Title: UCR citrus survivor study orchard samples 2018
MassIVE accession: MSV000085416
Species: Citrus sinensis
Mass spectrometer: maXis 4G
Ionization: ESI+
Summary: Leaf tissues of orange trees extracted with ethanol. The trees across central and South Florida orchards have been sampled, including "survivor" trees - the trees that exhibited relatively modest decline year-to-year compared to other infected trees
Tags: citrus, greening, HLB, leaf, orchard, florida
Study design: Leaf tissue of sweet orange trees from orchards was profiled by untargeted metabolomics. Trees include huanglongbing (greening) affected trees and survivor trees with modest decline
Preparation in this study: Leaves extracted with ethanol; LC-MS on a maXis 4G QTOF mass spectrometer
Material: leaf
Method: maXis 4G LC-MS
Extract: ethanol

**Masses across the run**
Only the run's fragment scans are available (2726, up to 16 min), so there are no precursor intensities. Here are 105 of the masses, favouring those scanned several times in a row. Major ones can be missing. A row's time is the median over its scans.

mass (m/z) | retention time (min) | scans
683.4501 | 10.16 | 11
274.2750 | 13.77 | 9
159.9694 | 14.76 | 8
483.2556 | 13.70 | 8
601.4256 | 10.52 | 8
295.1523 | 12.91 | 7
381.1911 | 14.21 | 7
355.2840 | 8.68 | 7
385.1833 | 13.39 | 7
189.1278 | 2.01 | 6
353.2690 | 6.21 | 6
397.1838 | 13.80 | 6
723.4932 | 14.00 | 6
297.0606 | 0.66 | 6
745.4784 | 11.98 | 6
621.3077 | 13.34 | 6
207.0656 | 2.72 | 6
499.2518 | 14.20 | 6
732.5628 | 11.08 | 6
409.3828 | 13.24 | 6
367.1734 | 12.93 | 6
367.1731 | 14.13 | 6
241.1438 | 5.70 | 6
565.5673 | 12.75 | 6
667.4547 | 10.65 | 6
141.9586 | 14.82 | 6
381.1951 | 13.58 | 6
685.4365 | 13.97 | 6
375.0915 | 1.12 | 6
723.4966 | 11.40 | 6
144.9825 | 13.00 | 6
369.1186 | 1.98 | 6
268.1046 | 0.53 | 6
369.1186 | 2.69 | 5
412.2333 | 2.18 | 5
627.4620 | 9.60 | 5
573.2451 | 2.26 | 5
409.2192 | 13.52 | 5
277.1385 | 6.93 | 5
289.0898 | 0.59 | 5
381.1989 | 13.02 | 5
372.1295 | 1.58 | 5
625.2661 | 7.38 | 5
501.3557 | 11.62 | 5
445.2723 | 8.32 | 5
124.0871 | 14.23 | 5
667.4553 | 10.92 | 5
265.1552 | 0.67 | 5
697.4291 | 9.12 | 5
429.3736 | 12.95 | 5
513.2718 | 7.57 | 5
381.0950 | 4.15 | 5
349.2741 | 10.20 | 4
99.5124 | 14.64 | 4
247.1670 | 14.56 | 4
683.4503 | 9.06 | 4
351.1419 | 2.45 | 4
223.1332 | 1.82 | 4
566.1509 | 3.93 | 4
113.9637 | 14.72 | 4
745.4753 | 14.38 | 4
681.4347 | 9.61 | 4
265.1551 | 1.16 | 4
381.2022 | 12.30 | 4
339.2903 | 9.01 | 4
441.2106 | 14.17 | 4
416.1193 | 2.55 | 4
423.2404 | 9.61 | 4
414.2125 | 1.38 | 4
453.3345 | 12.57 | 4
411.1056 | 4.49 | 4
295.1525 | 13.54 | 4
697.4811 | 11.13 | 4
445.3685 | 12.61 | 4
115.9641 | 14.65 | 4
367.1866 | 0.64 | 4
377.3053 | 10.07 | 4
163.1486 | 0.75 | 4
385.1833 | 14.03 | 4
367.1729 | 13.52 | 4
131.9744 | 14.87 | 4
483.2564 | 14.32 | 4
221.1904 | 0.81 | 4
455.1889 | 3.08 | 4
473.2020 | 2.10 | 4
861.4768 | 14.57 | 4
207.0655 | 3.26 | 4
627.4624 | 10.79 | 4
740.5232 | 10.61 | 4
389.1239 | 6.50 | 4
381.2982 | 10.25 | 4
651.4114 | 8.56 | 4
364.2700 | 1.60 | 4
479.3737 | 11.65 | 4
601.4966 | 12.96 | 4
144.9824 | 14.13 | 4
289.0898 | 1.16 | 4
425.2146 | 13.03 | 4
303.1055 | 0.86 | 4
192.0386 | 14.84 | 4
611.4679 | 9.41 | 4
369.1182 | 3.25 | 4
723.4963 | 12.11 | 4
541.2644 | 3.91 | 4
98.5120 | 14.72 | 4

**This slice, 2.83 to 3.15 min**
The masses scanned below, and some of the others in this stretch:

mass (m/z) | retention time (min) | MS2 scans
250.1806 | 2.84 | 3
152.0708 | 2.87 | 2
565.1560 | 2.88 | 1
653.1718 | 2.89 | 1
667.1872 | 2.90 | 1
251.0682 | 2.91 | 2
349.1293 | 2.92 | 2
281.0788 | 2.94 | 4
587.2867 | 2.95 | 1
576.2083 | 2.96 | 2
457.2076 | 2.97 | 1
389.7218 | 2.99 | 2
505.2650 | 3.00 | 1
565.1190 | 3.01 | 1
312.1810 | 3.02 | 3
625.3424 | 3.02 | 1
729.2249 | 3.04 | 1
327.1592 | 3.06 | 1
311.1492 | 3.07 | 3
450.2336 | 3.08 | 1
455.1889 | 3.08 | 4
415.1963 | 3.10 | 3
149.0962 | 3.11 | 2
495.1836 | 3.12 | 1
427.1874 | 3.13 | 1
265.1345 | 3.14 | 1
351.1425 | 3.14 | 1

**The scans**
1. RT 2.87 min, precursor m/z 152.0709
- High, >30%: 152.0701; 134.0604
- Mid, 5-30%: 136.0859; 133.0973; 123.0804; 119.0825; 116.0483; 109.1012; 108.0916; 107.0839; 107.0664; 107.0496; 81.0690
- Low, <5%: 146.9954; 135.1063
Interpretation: Likely formula C8H9NO2 ([M+H]+, ion C8H10NO2+). This scan alone may not settle the call. (p = 0.85).
Annotated peaks: m/z 152.0701 C8H10NO2+ precursor; m/z 134.0604 C8H8NO+ (loss of H2O); m/z 107.0496 C7H7O+ (loss of CH3NO); m/z 81.0690 C6H9+ (loss of C2HNO2)

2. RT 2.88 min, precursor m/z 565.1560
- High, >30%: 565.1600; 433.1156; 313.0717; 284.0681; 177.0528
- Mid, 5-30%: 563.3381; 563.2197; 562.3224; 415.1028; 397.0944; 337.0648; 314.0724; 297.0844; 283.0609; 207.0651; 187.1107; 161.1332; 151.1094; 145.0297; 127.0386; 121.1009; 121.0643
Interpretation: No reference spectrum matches. No confident formula. Small ions: 161.1332 C12H17+, 121.1009 C9H13+.

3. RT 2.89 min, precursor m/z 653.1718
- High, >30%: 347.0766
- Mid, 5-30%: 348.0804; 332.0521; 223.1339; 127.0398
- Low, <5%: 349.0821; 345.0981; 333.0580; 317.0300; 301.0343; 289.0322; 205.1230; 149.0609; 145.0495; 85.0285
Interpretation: Level 3: related to the [M+H]+ ion of Spinacetin 3-gentiobioside, COc1cc(-c2oc3cc(O)c(OC)c(O)c3c(=O)c2OC2OC(COC3OC(CO)C(O)C(O)C3O)C(O)C(O)C2O)ccc1O, with -H2O (-18.0106 Da). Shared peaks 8, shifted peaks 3. That gives C29H33O17+. Probably water lost: an anhydro form, or an in-source dehydration ion of the same compound; the site is not known. The scaffold is a hypothesis.
Annotated peaks: m/z 347.0766 C17H15O8+; m/z 332.0521 C16H12O8+•; m/z 317.0300 C15H9O8+; m/z 145.0495 C6H9O4+; m/z 127.0398 C6H7O3+; m/z 85.0285 C4H5O2+

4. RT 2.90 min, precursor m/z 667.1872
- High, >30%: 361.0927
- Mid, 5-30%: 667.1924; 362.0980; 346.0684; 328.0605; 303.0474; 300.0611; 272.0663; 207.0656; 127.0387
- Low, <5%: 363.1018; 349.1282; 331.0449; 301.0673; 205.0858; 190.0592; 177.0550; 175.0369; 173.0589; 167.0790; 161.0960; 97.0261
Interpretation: Likely formula C30H34O17 ([M+H]+, ion C30H35O17+). (p = 0.94). Likely class: Flavonoids.
Annotated peaks: m/z 667.1924 C30H35O17+ precursor; m/z 361.0927 C18H17O8+; m/z 346.0684 C17H14O8+•; m/z 331.0449 C16H11O8+; m/z 207.0656 C11H11O4+; m/z 127.0387 C6H7O3+
Candidates for C30H34O17 [M+H]+, with the chance of each: 13% COc1cc(-c2cc(=O)c3c(O)c(OC)c(OC4OC(COC(=O)CC(C)(O)CC(=O)O)C(O)C(O)C4O)c(OC)c3o2)ccc1O; 9% COc1cc(-c2cc(=O)c3c(O)c(OC)c(O)c(OC)c3o2)ccc1OC1OC(COC(=O)CC(C)(O)CC(=O)O)C(O)C(O)C1O; 7% COc1cc(-c2cc(=O)c3c(O)c(OC)c(OC4OC(COC(=O)CC(C)(O)CC(=O)O)C(O)C(O)C4O)cc3o2)cc(OC)c1O (in silico); 71% none of these

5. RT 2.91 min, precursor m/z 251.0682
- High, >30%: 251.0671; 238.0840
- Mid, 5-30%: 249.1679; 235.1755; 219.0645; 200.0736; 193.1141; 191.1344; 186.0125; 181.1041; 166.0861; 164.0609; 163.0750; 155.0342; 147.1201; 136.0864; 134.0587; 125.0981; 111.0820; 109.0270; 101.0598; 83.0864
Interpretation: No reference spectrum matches. No confident formula. Small ions: 155.0342 C7H7O4+, 101.0598 C5H9O2+.

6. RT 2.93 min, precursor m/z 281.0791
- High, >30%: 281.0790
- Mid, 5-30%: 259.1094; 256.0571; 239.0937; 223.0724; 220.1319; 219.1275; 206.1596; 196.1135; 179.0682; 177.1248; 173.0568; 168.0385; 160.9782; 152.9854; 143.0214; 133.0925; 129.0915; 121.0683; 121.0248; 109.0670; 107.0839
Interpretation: Best ion formula, uncertain: C15H14NaO4+. This scan alone may not settle the call.

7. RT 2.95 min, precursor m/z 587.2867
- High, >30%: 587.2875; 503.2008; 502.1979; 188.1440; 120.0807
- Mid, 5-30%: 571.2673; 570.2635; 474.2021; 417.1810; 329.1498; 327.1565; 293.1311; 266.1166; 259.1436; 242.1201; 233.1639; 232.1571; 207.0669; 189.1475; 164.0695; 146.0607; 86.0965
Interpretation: Likely formula C33H38N4O6 ([M+H]+, ion C33H39N4O6+). (p = 0.86). Likely class: Carboxylic acids and derivatives.
Annotated peaks: m/z 587.2875 C33H39N4O6+ precursor; m/z 502.1979 C28H28N3O6+ (loss of C5H11N); m/z 474.2021 C27H28N3O5+; m/z 417.1810 C25H25N2O4+; m/z 329.1498 C18H21N2O4+; m/z 327.1565 C15H23N2O6+; m/z 266.1166 C15H14N4O+•; m/z 259.1436 C15H19N2O2+; m/z 232.1571 C14H20N2O+•; m/z 207.0669 C12H7N4+; m/z 188.1440 C13H18N+; m/z 164.0695 C7H8N4O+•; m/z 146.0607 C9H8NO+; m/z 120.0807 C8H10N+; m/z 86.0965 C5H12N+

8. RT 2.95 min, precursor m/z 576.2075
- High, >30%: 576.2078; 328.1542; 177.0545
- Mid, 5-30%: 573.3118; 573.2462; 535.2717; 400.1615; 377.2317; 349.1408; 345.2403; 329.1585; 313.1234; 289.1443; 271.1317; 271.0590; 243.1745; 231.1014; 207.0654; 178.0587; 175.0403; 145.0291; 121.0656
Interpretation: Likely formula C28H33NO12 ([M+H]+, ion C28H34NO12+). (p = 0.85).
Annotated peaks: m/z 576.2078 C28H34NO12+ precursor; m/z 400.1615 C18H26NO9+; m/z 328.1542 C19H22NO4+; m/z 313.1234 C22H17O2+; m/z 289.1443 C17H21O4+; m/z 243.1745 C17H23O+; m/z 231.1014 C14H15O3+; m/z 207.0654 C11H11O4+; m/z 177.0545 C10H9O3+; m/z 145.0291 C9H5O2+; m/z 121.0656 C8H9O+

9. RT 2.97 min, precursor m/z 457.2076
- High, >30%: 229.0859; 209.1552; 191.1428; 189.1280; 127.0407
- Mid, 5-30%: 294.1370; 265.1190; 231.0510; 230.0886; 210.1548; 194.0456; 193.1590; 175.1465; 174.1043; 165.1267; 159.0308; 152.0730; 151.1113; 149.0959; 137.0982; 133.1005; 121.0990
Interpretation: Likely formula C22H32O10 ([M+H]+, ion C22H33O10+). This scan alone may not settle the call. (p = 0.89).
Annotated peaks: m/z 231.0510 C9H11O7+; m/z 229.0859 C14H13O3+; m/z 193.1590 C13H21O+; m/z 191.1428 C13H19O+; m/z 189.1280 C13H17O+; m/z 174.1043 C12H14O+•; m/z 165.1267 C11H17O+; m/z 151.1113 C10H15O+; m/z 149.0959 C10H13O+; m/z 133.1005 C10H13+
Candidates for C22H32O10 [M+H]+, with the chance of each: 14% CC1=CC(=O)CC(C)(C)C1C=CC(C)OC1OC(COC(=O)CC(=O)O)C(O)C(O)C1O (in silico); 86% none of these

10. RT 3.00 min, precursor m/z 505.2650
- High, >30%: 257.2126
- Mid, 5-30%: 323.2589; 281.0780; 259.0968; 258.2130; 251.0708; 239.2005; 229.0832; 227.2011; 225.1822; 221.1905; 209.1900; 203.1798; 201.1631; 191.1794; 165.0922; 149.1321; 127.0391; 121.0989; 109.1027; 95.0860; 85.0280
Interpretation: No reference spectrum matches. No confident formula. Small ions: 149.1321 C11H17+, 127.0391 C6H7O3+, 95.0860 C7H11+, 85.0280 C4H5O2+.

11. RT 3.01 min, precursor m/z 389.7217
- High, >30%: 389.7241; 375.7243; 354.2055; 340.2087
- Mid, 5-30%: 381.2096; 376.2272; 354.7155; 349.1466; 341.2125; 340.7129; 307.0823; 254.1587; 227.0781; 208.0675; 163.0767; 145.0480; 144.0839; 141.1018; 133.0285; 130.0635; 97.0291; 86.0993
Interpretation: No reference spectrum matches. No confident formula. Small ions: 97.0291 C5H5O2+.

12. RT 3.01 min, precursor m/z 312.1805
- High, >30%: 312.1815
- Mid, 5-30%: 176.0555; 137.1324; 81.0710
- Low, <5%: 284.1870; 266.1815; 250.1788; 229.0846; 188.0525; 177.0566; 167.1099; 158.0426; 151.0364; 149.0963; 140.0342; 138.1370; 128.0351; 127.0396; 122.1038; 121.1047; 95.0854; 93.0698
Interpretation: Likely formula C16H25NO5 ([M+H]+, ion C16H26NO5+). (p = 0.78).
Annotated peaks: m/z 312.1815 C16H26NO5+ precursor; m/z 284.1870 C15H26NO4+ (loss of CO); m/z 176.0555 C6H10NO5+; m/z 149.0963 C10H13O+; m/z 140.0342 C6H6NO3+; m/z 137.1324 C10H17+; m/z 128.0351 C5H6NO3+; m/z 127.0396 C6H7O3+; m/z 95.0854 C7H11+; m/z 93.0698 C7H9+; m/z 81.0710 C6H9+

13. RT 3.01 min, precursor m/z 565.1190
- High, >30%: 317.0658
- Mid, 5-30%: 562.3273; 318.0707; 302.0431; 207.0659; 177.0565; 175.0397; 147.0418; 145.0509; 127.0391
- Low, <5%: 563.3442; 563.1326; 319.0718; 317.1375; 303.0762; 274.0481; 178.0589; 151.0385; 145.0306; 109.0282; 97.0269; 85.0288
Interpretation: [M+H]+ of C25H24O15; a weak lead is COc1c(-c2ccc(O)c(O)c2)oc2cc(OC3OC(COC(=O)CC(=O)O)C(O)C(O)C3O)cc(O)c2c1=O or something close to it. (p = 0.52). Likely class: Flavonoids.
Annotated peaks: m/z 317.0658 C16H13O7+; m/z 207.0659 C11H11O4+; m/z 175.0397 C10H7O3+; m/z 127.0391 C6H7O3+; m/z 85.0288 C4H5O2+

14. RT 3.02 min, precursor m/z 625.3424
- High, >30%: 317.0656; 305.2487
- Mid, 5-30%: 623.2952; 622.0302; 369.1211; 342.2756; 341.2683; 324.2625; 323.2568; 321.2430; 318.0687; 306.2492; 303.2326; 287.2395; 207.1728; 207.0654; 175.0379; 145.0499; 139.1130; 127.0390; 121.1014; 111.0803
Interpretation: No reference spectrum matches. No confident formula. Small ions: 145.0499 C6H9O4+, 127.0390 C6H7O3+, 121.1014 C9H13+, 111.0803 C7H11O+.

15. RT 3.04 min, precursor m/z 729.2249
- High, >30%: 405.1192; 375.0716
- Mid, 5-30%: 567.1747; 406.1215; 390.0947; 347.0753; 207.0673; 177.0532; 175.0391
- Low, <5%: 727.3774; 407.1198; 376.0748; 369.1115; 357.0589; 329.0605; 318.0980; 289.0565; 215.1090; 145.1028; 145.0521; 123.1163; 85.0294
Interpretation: Likely formula C32H40O19 ([M+H]+, ion C32H41O19+). (p = 0.96).
Annotated peaks: m/z 407.1198 C16H23O12+; m/z 405.1192 C20H21O9+; m/z 390.0947 C19H18O9+•; m/z 375.0716 C18H15O9+; m/z 347.0753 C17H15O8+; m/z 175.0391 C10H7O3+; m/z 85.0294 C4H5O2+

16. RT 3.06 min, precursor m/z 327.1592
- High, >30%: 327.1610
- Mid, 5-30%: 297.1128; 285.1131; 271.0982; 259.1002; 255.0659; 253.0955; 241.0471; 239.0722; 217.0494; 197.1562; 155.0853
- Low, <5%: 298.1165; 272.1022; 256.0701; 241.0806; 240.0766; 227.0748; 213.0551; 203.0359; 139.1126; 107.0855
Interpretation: The ion is C20H23O4+. This scan alone may not settle the call.

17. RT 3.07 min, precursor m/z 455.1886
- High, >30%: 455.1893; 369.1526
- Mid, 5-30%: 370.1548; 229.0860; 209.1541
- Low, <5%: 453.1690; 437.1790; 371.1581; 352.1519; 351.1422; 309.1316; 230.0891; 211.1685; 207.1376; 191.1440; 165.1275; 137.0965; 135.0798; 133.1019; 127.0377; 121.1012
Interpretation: Likely formula C20H32O10 ([M+Na]+, ion C20H32NaO10+). (p = 0.84).
Annotated peaks: m/z 455.1893 C20H32NaO10+ precursor; m/z 369.1526 C16H26NaO8+ (loss of C4H6O2); m/z 351.1422 C16H24NaO7+; m/z 309.1316 C14H22NaO6+; m/z 229.0860 C14H13O3+; m/z 209.1541 C13H21O2+; m/z 207.1376 C13H19O2+; m/z 191.1440 C13H19O+

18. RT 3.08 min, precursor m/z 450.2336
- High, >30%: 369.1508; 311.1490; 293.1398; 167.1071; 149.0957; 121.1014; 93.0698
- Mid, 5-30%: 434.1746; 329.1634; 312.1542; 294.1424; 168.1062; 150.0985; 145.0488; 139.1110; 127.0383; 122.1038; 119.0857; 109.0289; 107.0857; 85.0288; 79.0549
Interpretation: Elutes with scan 17, and together they fit one molecule, C20H32O10, as [M+Na]+ there and [M+NH4]+ here. The ion is then C20H36NO10+.
Annotated peaks: m/z 167.1071 C10H15O2+; m/z 149.0957 C10H13O+; m/z 145.0488 C6H9O4+; m/z 139.1110 C9H15O+; m/z 127.0383 C6H7O3+; m/z 121.1014 C9H13+; m/z 119.0857 C9H11+; m/z 109.0289 C6H5O2+; m/z 107.0857 C8H11+; m/z 93.0698 C7H9+; m/z 85.0288 C4H5O2+; m/z 79.0549 C6H7+
Candidates for C20H32O10 [M+NH4]+, with the chance of each: 21% C=CC(C)(O)CCC=C(C)C(=O)OCC1OC(OC(C)(C)C(=O)O)C(O)C(O)C1O; 79% none of these

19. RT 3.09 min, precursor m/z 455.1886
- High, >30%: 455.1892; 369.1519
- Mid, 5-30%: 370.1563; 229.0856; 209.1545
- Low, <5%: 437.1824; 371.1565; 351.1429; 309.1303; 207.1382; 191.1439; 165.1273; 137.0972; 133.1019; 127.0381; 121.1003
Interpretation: Likely formula C20H32O10 ([M+Na]+, ion C20H32NaO10+). (p = 0.81).
Annotated peaks: m/z 455.1892 C20H32NaO10+ precursor; m/z 369.1519 C16H26NaO8+ (loss of C4H6O2); m/z 309.1303 C14H22NaO6+; m/z 229.0856 C14H13O3+; m/z 209.1545 C13H21O2+; m/z 207.1382 C13H19O2+; m/z 191.1439 C13H19O+; m/z 165.1273 C11H17O+; m/z 121.1003 C9H13+

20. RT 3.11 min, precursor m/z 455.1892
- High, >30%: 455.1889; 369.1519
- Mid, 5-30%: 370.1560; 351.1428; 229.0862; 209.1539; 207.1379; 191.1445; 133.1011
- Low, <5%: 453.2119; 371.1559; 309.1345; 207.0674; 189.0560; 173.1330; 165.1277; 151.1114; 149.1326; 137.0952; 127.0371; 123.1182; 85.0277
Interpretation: Likely formula C20H32O10 ([M+Na]+, ion C20H32NaO10+). (p = 0.80).
Annotated peaks: m/z 369.1519 C16H26NaO8+ (loss of C4H6O2); m/z 351.1428 C16H24NaO7+; m/z 309.1345 C16H21O6+; m/z 229.0862 C14H13O3+; m/z 209.1539 C13H21O2+; m/z 207.1379 C13H19O2+; m/z 165.1277 C11H17O+; m/z 151.1114 C10H15O+; m/z 133.1011 C10H13+; m/z 127.0371 C4H8NaO3+

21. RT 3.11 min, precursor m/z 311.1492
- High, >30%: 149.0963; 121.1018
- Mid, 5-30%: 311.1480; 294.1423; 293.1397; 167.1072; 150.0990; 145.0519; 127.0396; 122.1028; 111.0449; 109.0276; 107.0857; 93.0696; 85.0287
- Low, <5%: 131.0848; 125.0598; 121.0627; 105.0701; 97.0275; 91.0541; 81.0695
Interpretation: The ion is C16H23O6+. (p = 1.00).
Annotated peaks: m/z 311.1480 C16H23O6+ precursor; m/z 293.1397 C16H21O5+ (loss of H2O); m/z 167.1072 C10H15O2+; m/z 149.0963 C10H13O+; m/z 127.0396 C6H7O3+; m/z 121.1018 C9H13+; m/z 111.0449 C6H7O2+; m/z 109.0276 C6H5O2+; m/z 107.0857 C8H11+; m/z 93.0696 C7H9+; m/z 85.0287 C4H5O2+

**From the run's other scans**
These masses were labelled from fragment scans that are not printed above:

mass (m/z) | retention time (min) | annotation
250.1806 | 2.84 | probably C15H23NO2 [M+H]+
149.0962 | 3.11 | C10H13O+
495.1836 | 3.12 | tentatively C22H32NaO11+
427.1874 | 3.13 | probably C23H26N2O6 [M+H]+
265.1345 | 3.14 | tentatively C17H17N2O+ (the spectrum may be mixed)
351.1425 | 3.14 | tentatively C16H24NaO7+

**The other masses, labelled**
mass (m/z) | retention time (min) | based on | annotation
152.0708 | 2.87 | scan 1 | probably C8H9NO2 [M+H]+
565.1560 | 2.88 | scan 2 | unassigned
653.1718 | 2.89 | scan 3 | C29H33O17+
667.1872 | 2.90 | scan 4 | probably C30H34O17 [M+H]+
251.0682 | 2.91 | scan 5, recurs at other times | unassigned (perhaps background, or a peak's tail)
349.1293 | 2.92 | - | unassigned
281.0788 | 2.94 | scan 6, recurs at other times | tentatively C15H14NaO4+ (perhaps background, or a peak's tail)
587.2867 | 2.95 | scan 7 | probably C33H38N4O6 [M+H]+
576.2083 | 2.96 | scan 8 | probably C28H33NO12 [M+H]+
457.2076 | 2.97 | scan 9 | probably C22H32O10 [M+H]+
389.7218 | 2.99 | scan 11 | unassigned
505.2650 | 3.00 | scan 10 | unassigned
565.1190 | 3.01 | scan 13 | tentatively COc1c(-c2ccc(O)c(O)c2)oc2cc(OC3OC(COC(=O)CC(=O)O)C(O)C(O)C3O)cc(O)c2c1=O or an isomer, C25H24O15 [M+H]+
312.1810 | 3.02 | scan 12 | probably C16H25NO5 [M+H]+
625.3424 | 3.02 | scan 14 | unassigned
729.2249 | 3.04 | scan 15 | probably C32H40O19 [M+H]+
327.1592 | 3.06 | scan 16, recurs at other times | probably C20H23O4+ (perhaps background, or a peak's tail)
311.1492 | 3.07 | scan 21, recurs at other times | C16H23O6+ (perhaps background, or a peak's tail)
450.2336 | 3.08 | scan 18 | probably C20H32O10 [M+NH4]+
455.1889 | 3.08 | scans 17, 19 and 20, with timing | probably [M+Na]+ of the molecule that gives 450.2336 (C20H32O10)
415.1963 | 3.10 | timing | probably [M+H-H2O]+ of the molecule that gives 450.2336 (C20H32O10)

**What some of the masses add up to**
- At 3.08 min, 3 masses probably come from one molecule, C20H32O10: 450.2336 [M+NH4]+, 455.1889 [M+Na]+ and 415.1963 [M+H-H2O]+.